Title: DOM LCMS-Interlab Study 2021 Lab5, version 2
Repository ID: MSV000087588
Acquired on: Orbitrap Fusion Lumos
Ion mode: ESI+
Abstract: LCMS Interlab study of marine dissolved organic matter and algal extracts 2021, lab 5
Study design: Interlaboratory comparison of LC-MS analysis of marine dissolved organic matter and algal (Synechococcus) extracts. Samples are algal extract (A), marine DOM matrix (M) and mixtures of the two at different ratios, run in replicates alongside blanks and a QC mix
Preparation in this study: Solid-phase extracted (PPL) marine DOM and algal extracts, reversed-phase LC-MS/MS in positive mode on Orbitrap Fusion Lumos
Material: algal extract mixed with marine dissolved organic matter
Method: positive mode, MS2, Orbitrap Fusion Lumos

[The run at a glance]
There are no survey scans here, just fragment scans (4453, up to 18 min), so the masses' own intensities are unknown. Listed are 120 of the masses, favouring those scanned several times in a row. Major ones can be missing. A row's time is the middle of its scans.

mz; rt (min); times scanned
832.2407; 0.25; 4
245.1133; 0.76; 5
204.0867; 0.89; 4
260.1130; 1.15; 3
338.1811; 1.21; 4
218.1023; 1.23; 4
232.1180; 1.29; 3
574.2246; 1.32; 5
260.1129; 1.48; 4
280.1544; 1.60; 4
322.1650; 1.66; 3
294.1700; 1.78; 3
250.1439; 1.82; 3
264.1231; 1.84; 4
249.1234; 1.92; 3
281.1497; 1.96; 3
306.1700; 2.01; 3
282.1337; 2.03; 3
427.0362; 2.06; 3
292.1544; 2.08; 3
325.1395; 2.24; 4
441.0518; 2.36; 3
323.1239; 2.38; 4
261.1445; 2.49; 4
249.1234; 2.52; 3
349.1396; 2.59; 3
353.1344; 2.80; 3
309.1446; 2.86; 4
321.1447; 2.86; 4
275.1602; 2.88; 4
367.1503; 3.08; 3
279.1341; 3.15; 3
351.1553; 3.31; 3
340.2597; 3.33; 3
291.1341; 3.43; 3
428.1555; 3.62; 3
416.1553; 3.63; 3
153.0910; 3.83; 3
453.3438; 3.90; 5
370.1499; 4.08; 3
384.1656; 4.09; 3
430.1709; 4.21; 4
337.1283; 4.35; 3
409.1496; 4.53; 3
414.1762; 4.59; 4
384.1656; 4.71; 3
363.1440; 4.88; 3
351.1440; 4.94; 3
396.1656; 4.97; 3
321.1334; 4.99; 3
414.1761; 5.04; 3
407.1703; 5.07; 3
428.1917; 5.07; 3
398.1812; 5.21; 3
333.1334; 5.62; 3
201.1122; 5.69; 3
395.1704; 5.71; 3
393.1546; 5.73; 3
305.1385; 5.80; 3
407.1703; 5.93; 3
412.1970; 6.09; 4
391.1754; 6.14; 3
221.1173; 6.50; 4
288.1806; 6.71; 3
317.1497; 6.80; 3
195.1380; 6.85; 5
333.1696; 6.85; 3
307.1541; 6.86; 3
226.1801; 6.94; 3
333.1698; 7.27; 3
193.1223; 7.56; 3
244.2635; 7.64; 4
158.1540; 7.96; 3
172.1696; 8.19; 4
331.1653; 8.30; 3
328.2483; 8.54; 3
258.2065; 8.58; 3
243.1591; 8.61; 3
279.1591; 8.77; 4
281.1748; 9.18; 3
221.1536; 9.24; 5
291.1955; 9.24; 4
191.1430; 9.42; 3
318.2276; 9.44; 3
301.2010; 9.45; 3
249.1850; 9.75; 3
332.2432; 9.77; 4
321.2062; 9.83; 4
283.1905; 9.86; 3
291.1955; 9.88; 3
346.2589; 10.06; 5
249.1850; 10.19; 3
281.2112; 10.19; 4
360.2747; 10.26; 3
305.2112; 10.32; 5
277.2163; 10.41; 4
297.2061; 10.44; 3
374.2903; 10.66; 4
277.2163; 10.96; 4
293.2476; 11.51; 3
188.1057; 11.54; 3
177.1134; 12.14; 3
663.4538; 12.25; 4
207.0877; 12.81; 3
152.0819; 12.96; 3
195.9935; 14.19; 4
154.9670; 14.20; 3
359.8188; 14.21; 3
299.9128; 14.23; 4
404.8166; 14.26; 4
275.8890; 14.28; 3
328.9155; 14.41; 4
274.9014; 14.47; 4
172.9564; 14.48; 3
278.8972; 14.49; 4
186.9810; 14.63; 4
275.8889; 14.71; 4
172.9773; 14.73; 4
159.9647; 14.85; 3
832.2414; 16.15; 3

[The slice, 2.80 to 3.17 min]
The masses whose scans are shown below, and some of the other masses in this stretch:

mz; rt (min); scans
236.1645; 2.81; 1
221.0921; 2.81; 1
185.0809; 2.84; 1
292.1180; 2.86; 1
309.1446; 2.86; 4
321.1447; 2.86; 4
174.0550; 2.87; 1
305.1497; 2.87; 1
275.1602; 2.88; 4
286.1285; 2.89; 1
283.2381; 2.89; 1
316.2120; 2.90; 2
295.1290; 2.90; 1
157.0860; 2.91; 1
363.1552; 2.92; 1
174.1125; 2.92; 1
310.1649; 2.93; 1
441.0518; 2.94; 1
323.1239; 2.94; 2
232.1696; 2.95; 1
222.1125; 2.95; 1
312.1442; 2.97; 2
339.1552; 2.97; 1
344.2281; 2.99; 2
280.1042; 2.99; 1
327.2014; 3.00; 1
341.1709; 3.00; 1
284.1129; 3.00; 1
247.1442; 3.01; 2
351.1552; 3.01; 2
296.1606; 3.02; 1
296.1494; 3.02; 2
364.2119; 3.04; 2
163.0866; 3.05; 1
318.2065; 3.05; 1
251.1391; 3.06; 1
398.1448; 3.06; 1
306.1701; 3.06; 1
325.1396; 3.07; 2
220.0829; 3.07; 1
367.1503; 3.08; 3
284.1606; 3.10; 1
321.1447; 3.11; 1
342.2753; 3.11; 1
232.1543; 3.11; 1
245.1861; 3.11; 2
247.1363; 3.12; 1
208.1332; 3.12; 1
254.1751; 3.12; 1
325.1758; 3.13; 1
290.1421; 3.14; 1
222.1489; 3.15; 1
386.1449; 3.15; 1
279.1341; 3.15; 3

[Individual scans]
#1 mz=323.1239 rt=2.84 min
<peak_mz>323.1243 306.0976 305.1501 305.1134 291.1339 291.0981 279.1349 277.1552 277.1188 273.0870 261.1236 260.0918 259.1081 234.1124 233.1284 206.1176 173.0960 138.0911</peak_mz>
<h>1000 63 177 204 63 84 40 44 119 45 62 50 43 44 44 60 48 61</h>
The ion is C15H19N2O6+.
Assigned peaks:
  138.0911 C8H12NO+
  173.0960 C12H13O+
  206.1176 C12H16NO2+
  233.1284 C13H17N2O2+ (loss of C2H2O4)
  234.1124 C13H16NO3+ (loss of C2H3NO3)
  259.1081 C14H15N2O3+ (loss of CH2O2 + H2O)
  260.0918 C14H14NO4+ (loss of CH5NO2)
  261.1236 C14H17N2O3+ (loss of CH2O3)
  273.0870 C14H13N2O4+
  277.1188 C14H17N2O4+ (loss of CH2O2)
  291.0981 C14H15N2O5+ (loss of CH4O)
  305.1134 C15H17N2O5+ (loss of H2O)
  306.0976 C15H16NO6+ (loss of NH3)
  323.1243 C15H19N2O6+ (precursor)

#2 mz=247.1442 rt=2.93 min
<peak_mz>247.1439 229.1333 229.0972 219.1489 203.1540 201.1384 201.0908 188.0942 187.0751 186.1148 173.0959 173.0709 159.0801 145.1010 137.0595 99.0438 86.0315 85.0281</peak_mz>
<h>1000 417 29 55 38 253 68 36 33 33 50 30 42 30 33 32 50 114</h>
The ion is C14H19N2O2+.
Assigned peaks:
  85.0281 C4H5O2+
  99.0438 C5H7O2+
  137.0595 C8H9O2+
  145.1010 C11H13+
  159.0801 C11H11O+ (loss of C3H8N2O)
  173.0709 C10H9N2O+ (loss of C4H10O)
  173.0959 C12H13O+ (loss of C2H6N2O)
  187.0751 C12H11O2+ (loss of C2H8N2)
  201.0908 C13H13O2+ (loss of CH6N2)
  201.1384 C13H17N2+ (loss of CH2O2)
  203.1540 C13H19N2+ (loss of CO2)
  219.1489 C13H19N2O+ (loss of CO)
  229.1333 C14H17N2O+ (loss of H2O)
  247.1439 C14H19N2O2+ (precursor)

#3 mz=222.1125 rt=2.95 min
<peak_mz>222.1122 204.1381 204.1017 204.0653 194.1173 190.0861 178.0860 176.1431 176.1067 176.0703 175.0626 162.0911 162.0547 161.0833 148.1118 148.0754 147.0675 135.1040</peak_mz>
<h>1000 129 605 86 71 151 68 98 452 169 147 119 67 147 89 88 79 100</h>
Likely formula C12H15NO3 ([M+H]+, ion C12H16NO3+).
Assigned peaks:
  135.1040 C9H13N+•
  147.0675 C9H9NO+•
  148.0754 C9H10NO+ (loss of C3H6O2)
  148.1118 C10H14N+ (loss of C2H2O3)
  161.0833 C10H11NO+•
  162.0547 C9H8NO2+ (loss of C3H8O)
  162.0911 C10H12NO+ (loss of C2H4O2)
  175.0626 C10H9NO2+•
  176.0703 C10H10NO2+ (loss of C2H6O)
  176.1067 C11H14NO+ (loss of CH2O2)
  178.0860 C10H12NO2+ (loss of C2H4O)
  190.0861 C11H12NO2+ (loss of CH4O)
  194.1173 C11H16NO2+ (loss of CO)
  204.1017 C12H14NO2+ (loss of H2O)
  222.1122 C12H16NO3+ (precursor)

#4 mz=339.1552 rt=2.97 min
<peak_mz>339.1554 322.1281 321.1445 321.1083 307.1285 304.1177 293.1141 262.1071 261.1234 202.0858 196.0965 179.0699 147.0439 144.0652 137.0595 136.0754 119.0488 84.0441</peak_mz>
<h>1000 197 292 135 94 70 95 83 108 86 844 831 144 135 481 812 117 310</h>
Likely COC(=O)C(N)CCC(=O)NC(Cc1ccc(O)cc1)C(=O)OC (C16H22N2O6, [M+H]+). Likely class: Carboxylic acids and derivatives.
Candidates for C16H22N2O6 [M+H]+, with the chance of each:
  COC(=O)C(N)CCC(=O)NC(Cc1ccc(O)cc1)C(=O)OC, p=0.71
  something else, p=0.29
Assigned peaks:
  84.0441 C4H6NO+
  119.0488 C8H7O+
  136.0754 C8H10NO+ tyrosine immonium
  137.0595 C8H9O2+
  144.0652 C6H10NO3+
  147.0439 C9H7O2+
  179.0699 C10H11O3+
  196.0965 C10H14NO3+
  202.0858 C12H12NO2+
  261.1234 C14H17N2O3+ (loss of C2H6O3)
  262.1071 C14H16NO4+ (loss of C2H7NO2)
  304.1177 C16H18NO5+ (loss of H2O + NH3)
  307.1285 C15H19N2O5+ (loss of CH4O)
  321.1445 C16H21N2O5+ (loss of H2O)
  322.1281 C16H20NO6+ (loss of NH3)
  339.1554 C16H23N2O6+ (precursor)

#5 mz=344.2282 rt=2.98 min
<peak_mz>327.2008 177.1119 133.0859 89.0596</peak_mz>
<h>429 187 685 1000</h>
Best structure, with high confidence: heptaethylene glycol, OCCOCCOCCOCCOCCOCCOCCO (C14H30O8, [M+NH4]+). Likely class: Organooxygen compounds.
Candidates for C14H30O8 [M+NH4]+, with the chance of each:
  heptaethylene glycol, OCCOCCOCCOCCOCCOCCOCCO, p=0.96
  something else, p=0.04
Assigned peaks:
  89.0596 C4H9O2+
  133.0859 C6H13O3+
  177.1119 C8H17O4+
  327.2008 C14H31O8+ (loss of NH3)

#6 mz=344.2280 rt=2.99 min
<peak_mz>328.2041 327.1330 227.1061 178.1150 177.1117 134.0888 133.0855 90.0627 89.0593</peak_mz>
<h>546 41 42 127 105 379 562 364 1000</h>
Likely heptaethylene glycol, OCCOCCOCCOCCOCCOCCOCCO (C14H30O8, [M+NH4]+). Likely class: Organooxygen compounds.
Candidates for C14H30O8 [M+NH4]+, with the chance of each:
  heptaethylene glycol, OCCOCCOCCOCCOCCOCCOCCO, p=0.81
  something else, p=0.19
Assigned peaks:
  89.0593 C4H9O2+
  133.0855 C6H13O3+
  177.1117 C8H17O4+

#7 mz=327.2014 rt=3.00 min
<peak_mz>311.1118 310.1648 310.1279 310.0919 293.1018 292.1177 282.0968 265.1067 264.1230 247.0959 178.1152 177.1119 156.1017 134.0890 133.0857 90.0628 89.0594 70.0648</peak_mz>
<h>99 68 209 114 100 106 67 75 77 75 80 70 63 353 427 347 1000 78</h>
Elutes with scan 5, and together they fit one molecule, C14H30O8, as [M+NH4]+ there and [M+H]+ here. [M+H]+ of C14H30O8; best candidate, uncertain: heptaethylene glycol, OCCOCCOCCOCCOCCOCCOCCO. Likely class: Organooxygen compounds.
Candidates for C14H30O8 [M+H]+, with the chance of each:
  heptaethylene glycol, OCCOCCOCCOCCOCCOCCOCCO, p=0.61
  something else, p=0.39
Assigned peaks:
  89.0594 C4H9O2+
  133.0857 C6H13O3+
  177.1119 C8H17O4+

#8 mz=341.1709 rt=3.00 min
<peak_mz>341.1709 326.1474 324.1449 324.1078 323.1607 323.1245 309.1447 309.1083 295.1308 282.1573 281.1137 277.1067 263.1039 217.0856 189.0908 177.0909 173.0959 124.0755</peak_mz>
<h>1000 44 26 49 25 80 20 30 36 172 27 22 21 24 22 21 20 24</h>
Best ion formula, uncertain: C16H25N2O6+.
Assigned peaks:
  124.0755 C7H10NO+
  173.0959 C12H13O+
  177.0909 C11H13O2+
  189.0908 C12H13O2+
  217.0856 C13H13O3+
  277.1067 C15H17O5+
  281.1137 C13H17N2O5+ (loss of C3H8O)
  282.1573 C14H22N2O4+•
  309.1447 C15H21N2O5+ (loss of CH4O)
  326.1474 C15H22N2O6+•
  341.1709 C16H25N2O6+ (precursor)

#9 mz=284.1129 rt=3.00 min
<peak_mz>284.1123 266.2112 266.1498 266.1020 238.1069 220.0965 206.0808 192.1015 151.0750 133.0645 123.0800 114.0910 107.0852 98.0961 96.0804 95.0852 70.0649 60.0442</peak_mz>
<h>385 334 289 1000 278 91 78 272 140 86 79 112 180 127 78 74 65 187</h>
Likely formula C13H17NO6 ([M+H]+, ion C13H18NO6+).
Assigned peaks:
  60.0442 C2H6NO+
  70.0649 C4H8N+
  95.0852 C7H11+
  96.0804 C6H10N+
  98.0961 C6H12N+
  107.0852 C8H11+
  114.0910 C6H12NO+
  123.0800 C8H11O+
  133.0645 C9H9O+
  151.0750 C9H11O2+
  192.1015 C11H14NO2+ (loss of C2H4O4)
  206.0808 C11H12NO3+ (loss of C2H6O3)
  220.0965 C12H14NO3+ (loss of CH2O2 + H2O)
  238.1069 C12H16NO4+ (loss of CH2O2)
  266.1020 C13H16NO5+ (loss of H2O)
  284.1123 C13H18NO6+ (precursor)

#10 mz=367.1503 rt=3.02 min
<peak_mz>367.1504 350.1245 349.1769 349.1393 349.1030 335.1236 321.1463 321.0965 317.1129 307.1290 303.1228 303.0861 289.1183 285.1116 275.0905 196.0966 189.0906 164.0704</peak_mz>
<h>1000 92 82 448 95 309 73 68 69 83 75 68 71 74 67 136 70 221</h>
Likely formula C17H22N2O7 ([M+H]+, ion C17H23N2O7+).
Assigned peaks:
  164.0704 C9H10NO2+
  189.0906 C12H13O2+
  196.0966 C10H14NO3+
  275.0905 C15H15O5+ (loss of C2H8N2O2)
  289.1183 C15H17N2O4+ (loss of C2H6O3)
  303.0861 C16H15O6+
  307.1290 C15H19N2O5+ (loss of C2H4O2)
  317.1129 C16H17N2O5+
  321.0965 C16H17O7+ (loss of CH6N2)
  335.1236 C16H19N2O6+ (loss of CH4O)
  349.1393 C17H21N2O6+ (loss of H2O)
  367.1504 C17H23N2O7+ (precursor)

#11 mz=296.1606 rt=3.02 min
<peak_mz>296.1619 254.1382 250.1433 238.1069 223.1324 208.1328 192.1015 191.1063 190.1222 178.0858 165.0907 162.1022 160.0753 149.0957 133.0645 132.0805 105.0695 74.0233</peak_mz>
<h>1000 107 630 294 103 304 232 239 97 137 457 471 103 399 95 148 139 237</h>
Tentative formulas, best first: C14H22N3O4+ 0.82. The first would be C14H21N3O4 as [M+H]+. Assuming C14H22N3O4+: fragment formulas: 254.1382 C13H20NO4+, 238.1069 C12H16NO4+, 223.1324 C13H19O3+, 208.1328 C12H18NO2+, 192.1015 C11H14NO2+, 191.1063 C12H15O2+, 190.1222 C12H16NO+, 178.0858 C10H12NO2+, 165.0907 C10H13O2+, 162.1022 C9H12N3+, 160.0753 C10H10NO+, 149.0957 C10H13O+, 133.0645 C9H9O+, 132.0805 C9H10N+, 105.0695 C8H9+, 74.0233 C2H4NO2+.

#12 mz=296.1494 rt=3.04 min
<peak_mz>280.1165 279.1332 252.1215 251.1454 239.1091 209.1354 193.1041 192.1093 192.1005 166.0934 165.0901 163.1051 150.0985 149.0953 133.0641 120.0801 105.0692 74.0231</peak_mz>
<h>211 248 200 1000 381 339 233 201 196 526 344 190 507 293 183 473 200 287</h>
The ion is C15H22NO5+. A better scan would help confirm this. Some main peaks are unassigned, so the spectrum may be mixed.

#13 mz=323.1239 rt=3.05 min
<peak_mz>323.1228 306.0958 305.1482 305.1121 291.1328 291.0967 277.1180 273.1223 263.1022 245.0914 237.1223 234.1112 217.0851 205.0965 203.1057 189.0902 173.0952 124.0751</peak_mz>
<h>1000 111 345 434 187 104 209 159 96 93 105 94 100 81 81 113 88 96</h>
Best ion formula, uncertain: C15H19N2O6+.
Assigned peaks:
  124.0751 C7H10NO+
  173.0952 C12H13O+
  189.0902 C12H13O2+
  203.1057 C13H15O2+
  205.0965 C11H13N2O2+
  217.0851 C13H13O3+
  234.1112 C13H16NO3+ (loss of C2H3NO3)
  237.1223 C12H17N2O3+ (loss of C3H2O3)
  245.0914 C13H13N2O3+ (loss of C2H6O3)
  263.1022 C13H15N2O4+ (loss of C2H4O2)
  277.1180 C14H17N2O4+ (loss of CH2O2)
  291.0967 C14H15N2O5+ (loss of CH4O)
  305.1121 C15H17N2O5+ (loss of H2O)
  306.0958 C15H16NO6+ (loss of NH3)
  323.1228 C15H19N2O6+ (precursor)

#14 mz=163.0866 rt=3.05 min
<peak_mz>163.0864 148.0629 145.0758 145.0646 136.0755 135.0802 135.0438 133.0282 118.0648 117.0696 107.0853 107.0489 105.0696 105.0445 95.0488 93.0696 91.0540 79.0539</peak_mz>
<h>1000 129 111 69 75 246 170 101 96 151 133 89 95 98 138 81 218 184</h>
The ion is C9H11N2O+.
Assigned peaks:
  79.0539 C6H7+ (loss of C3H4N2O)
  91.0540 C7H7+ (loss of C2H4N2O)
  93.0696 C7H9+ (loss of C2H2N2O)
  95.0488 C6H7O+ (loss of C3H4N2)
  105.0445 C6H5N2+ (loss of C3H6O)
  105.0696 C8H9+ (loss of CH2N2O)
  107.0489 C7H7O+ (loss of C2H4N2)
  107.0853 C8H11+ (loss of CN2O)
  118.0648 C8H8N+ (loss of CH3NO)
  136.0755 C8H10NO+ (loss of HCN)
  145.0758 C9H9N2+ (loss of H2O)
  148.0629 C8H8N2O+•
  163.0864 C9H11N2O+ (precursor)

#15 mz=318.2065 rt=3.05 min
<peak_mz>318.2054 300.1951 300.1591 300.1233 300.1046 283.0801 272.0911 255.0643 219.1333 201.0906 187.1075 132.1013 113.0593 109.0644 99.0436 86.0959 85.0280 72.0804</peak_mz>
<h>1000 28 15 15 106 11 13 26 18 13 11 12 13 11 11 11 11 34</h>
Best ion formula, uncertain: C19H28NO3+. A better scan would help confirm this.

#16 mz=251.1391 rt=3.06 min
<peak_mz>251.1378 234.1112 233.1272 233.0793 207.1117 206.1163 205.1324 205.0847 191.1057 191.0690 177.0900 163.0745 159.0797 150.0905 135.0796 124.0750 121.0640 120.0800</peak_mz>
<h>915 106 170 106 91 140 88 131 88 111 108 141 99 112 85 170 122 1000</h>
Best ion formula, uncertain: C13H19N2O3+. The call may need more than this one scan.
Assigned peaks:
  120.0800 C8H10N+
  121.0640 C8H9O+
  124.0750 C7H10NO+
  135.0796 C9H11O+
  150.0905 C9H12NO+
  159.0797 C11H11O+ (loss of C2H8N2O2)
  163.0745 C10H11O2+ (loss of C3H8N2O)
  177.0900 C11H13O2+ (loss of C2H6N2O)
  191.0690 C11H11O3+ (loss of C2H8N2)
  191.1057 C12H15O2+ (loss of CH4N2O)
  205.0847 C12H13O3+ (loss of CH6N2)
  205.1324 C12H17N2O+ (loss of CH2O2)
  206.1163 C12H16NO2+ (loss of CH3NO)
  207.1117 C11H15N2O2+ (loss of C2H4O)
  233.1272 C13H17N2O2+ (loss of H2O)
  234.1112 C13H16NO3+ (loss of NH3)
  251.1378 C13H19N2O3+ (precursor)

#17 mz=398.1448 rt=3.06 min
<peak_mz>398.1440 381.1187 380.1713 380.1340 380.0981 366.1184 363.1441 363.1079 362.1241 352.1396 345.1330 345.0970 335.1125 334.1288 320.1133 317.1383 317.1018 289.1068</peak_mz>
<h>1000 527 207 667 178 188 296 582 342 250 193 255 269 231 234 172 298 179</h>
Best ion formula, uncertain: C18H24NO9+.
Assigned peaks:
  289.1068 C16H17O5+
  317.1018 C17H17O6+
  320.1133 C16H18NO6+ (loss of C2H6O3)
  334.1288 C17H20NO6+ (loss of CH2O2 + H2O)
  335.1125 C17H19O7+ (loss of CH5NO2)
  345.0970 C18H17O7+ (loss of 2 H2O + NH3)
  366.1184 C17H20NO8+ (loss of CH4O)
  380.1340 C18H22NO8+ (loss of H2O)
  398.1440 C18H24NO9+ (precursor)

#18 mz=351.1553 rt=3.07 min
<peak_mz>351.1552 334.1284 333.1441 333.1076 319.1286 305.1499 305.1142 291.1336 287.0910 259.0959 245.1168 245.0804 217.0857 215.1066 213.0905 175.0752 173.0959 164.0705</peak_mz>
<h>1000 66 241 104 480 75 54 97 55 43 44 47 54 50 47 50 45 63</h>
The ion is C17H23N2O6+.
Assigned peaks:
  164.0705 C9H10NO2+
  173.0959 C12H13O+
  175.0752 C11H11O2+
  213.0905 C14H13O2+
  215.1066 C14H15O2+
  217.0857 C13H13O3+
  245.0804 C14H13O4+
  245.1168 C15H17O3+
  259.0959 C15H15O4+ (loss of C2H8N2O2)
  287.0910 C16H15O5+
  291.1336 C15H19N2O4+ (loss of C2H4O2)
  305.1499 C16H21N2O4+ (loss of CH2O2)
  319.1286 C16H19N2O5+ (loss of CH4O)
  333.1441 C17H21N2O5+ (loss of H2O)
  334.1284 C17H20NO6+ (loss of NH3)
  351.1552 C17H23N2O6+ (precursor)

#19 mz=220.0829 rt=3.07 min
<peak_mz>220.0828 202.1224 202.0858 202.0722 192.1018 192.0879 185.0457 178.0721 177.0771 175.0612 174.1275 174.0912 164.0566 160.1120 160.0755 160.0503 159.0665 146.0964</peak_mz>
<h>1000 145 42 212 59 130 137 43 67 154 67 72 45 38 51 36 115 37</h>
[M+H]+ of C9H9N5O2; a weak lead is 2-amino-6-propanoyl-3H-pteridin-4-one, CCC(=O)c1cnc2nc(N)[nH]c(=O)c2n1 or something close to it.
Assigned peaks:
  159.0665 C8H7N4+ (loss of CH3NO2)
  160.0503 C8H6N3O+ (loss of CH4N2O)
  164.0566 C6H6N5O+ (loss of C3H4O)
  175.0612 C8H7N4O+ (loss of CH3NO)
  177.0771 C8H9N4O+ (loss of HNCO)
  178.0721 C7H8N5O+ (loss of C2H2O)
  185.0457 C9H5N4O+ (loss of H2O + NH3)
  192.0879 C8H10N5O+ (loss of CO)
  202.0722 C9H8N5O+ (loss of H2O)
  220.0828 C9H10N5O2+ (precursor)

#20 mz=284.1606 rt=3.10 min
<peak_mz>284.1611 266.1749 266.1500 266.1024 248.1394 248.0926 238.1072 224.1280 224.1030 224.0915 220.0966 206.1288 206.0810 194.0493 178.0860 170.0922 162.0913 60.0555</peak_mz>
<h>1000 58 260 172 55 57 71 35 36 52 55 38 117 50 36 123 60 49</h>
Best ion formula, uncertain: C13H22N3O4+. The call may need more than this one scan.
Candidates for C13H21N3O4 [M+H]+, with the chance of each:
  Pro-Ala-Pro, CC(NC(=O)C1CCCN1)C(=O)N1CCCC1C(=O)O, p=0.30
  something else, p=0.70
Assigned peaks:
  162.0913 C10H12NO+
  170.0922 C7H12N3O2+
  178.0860 C10H12NO2+
  206.0810 C11H12NO3+
  206.1288 C11H16N3O+ (loss of C2H6O3)
  220.0966 C12H14NO3+
  224.0915 C11H14NO4+ (loss of C2H8N2)
  224.1030 C10H14N3O3+ (loss of C3H8O)
  224.1280 C12H18NO3+ (loss of CH4N2O)
  238.1072 C12H16NO4+ (loss of CH6N2)
  248.1394 C13H18N3O2+ (loss of 2 H2O)
  266.1500 C13H20N3O3+ (loss of H2O)
  284.1611 C13H22N3O4+ (precursor)

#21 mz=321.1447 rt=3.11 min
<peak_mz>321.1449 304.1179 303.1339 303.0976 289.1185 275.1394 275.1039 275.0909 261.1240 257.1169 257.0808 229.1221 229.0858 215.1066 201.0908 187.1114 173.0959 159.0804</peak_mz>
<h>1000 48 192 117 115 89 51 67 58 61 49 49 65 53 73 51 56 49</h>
Best ion formula, uncertain: C16H21N2O5+.
Assigned peaks:
  159.0804 C11H11O+
  173.0959 C12H13O+
  187.1114 C13H15O+
  201.0908 C13H13O2+
  215.1066 C14H15O2+
  229.0858 C14H13O3+ (loss of C2H8N2O2)
  229.1221 C15H17O2+ (loss of CH4N2O3)
  257.0808 C15H13O4+
  275.0909 C15H15O5+ (loss of CH6N2)
  275.1394 C15H19N2O3+ (loss of CH2O2)
  289.1185 C15H17N2O4+ (loss of CH4O)
  303.1339 C16H19N2O4+ (loss of H2O)
  304.1179 C16H18NO5+ (loss of NH3)
  321.1449 C16H21N2O5+ (precursor)

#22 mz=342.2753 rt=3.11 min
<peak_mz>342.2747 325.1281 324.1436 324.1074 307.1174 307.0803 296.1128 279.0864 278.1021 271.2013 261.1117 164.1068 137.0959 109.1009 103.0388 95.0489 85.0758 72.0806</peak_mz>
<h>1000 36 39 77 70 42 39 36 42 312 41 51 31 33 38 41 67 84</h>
Low-mass fragments fit 164.1068 C10H14NO+, 137.0959 C9H13O+, 109.1009 C8H13+, 103.0388 C4H7O3+, 95.0489 C6H7O+, 85.0758 C4H9N2+, 72.0806 C4H10N+. Tentative formulas, best first: C18H36N3O3+ 0.17.

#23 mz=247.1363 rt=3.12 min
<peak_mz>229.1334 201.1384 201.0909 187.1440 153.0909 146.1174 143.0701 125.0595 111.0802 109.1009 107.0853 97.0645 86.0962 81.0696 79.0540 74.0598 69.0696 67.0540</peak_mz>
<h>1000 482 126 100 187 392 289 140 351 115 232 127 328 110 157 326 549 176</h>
Low-mass fragments fit 143.0701 C7H11O3+, 111.0802 C7H11O+, 109.1009 C8H13+, 97.0645 C6H9O+, 81.0696 C6H9+, 74.0598 C3H8NO+, 69.0696 C5H9+, 67.0540 C5H7+.

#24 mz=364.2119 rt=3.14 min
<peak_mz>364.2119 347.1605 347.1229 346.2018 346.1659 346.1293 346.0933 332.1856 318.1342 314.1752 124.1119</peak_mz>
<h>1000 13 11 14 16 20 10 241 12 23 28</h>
Likely formula C20H29NO5 ([M+H]+, ion C20H30NO5+).
Assigned peaks:
  124.1119 C8H14N+
  314.1752 C19H24NO3+
  332.1856 C19H26NO4+ (loss of CH4O)
  364.2119 C20H30NO5+ (precursor)

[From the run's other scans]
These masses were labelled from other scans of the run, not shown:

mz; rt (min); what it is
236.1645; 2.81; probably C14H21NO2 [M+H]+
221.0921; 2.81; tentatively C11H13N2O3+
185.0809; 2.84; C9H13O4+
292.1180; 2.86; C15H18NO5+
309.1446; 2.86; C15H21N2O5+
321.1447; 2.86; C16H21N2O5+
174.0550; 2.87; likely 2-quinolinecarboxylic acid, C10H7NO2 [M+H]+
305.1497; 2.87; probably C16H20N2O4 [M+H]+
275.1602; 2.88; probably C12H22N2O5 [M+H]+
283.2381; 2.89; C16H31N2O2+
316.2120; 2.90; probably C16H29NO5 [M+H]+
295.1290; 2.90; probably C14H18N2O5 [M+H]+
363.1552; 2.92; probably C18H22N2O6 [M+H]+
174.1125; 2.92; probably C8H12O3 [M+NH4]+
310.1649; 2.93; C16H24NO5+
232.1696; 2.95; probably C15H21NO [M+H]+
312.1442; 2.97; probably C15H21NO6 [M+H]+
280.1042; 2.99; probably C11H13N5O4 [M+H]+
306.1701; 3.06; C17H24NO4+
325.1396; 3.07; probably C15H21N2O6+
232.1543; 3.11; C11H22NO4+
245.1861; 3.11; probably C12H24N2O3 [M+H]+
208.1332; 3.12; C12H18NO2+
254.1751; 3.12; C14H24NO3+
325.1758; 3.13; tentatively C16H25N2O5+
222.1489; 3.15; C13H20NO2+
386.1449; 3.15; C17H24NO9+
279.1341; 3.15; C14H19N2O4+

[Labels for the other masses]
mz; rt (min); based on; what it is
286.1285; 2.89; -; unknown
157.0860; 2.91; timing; probably [M+H]+ of the molecule that gives 174.1125 (C8H12O3)
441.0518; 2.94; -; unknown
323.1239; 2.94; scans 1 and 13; C15H19N2O6+
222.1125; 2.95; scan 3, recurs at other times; probably C12H15NO3 [M+H]+ (perhaps background, or a peak's tail)
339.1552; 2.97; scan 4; likely COC(=O)C(N)CCC(=O)NC(Cc1ccc(O)cc1)C(=O)OC, C16H22N2O6 [M+H]+
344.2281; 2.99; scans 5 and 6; heptaethylene glycol, C14H30O8 [M+NH4]+, usually a lab contaminant
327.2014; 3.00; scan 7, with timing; probably [M+H]+ of the molecule that gives 344.2281 (heptaethylene glycol), usually a lab contaminant
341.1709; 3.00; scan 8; tentatively C16H25N2O6+
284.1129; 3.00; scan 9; probably C13H17NO6 [M+H]+
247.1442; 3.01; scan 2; C14H19N2O2+
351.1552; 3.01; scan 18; C17H23N2O6+
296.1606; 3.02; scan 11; unknown
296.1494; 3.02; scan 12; probably C15H22NO5+ (the spectrum may be mixed)
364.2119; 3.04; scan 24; probably C20H29NO5 [M+H]+
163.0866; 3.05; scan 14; C9H11N2O+
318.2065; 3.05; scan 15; tentatively C19H28NO3+
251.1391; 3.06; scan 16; tentatively C13H19N2O3+
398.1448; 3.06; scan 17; tentatively C18H24NO9+
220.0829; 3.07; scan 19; tentatively 2-amino-6-propanoyl-3H-pteridin-4-one or an isomer, C9H9N5O2 [M+H]+
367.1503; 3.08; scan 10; probably C17H22N2O7 [M+H]+
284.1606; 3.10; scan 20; tentatively C13H22N3O4+
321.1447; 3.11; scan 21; tentatively C16H21N2O5+
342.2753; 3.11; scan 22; unknown
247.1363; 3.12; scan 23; unknown
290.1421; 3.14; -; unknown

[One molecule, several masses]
- At 2.92 min, 2 masses probably come from one molecule, C8H12O3: 174.1125 [M+NH4]+ and 157.0860 [M+H]+.
- At 2.99 min, 2 masses probably come from one molecule, heptaethylene glycol (C14H30O8), usually a lab contaminant: 344.2281 [M+NH4]+ and 327.2014 [M+H]+.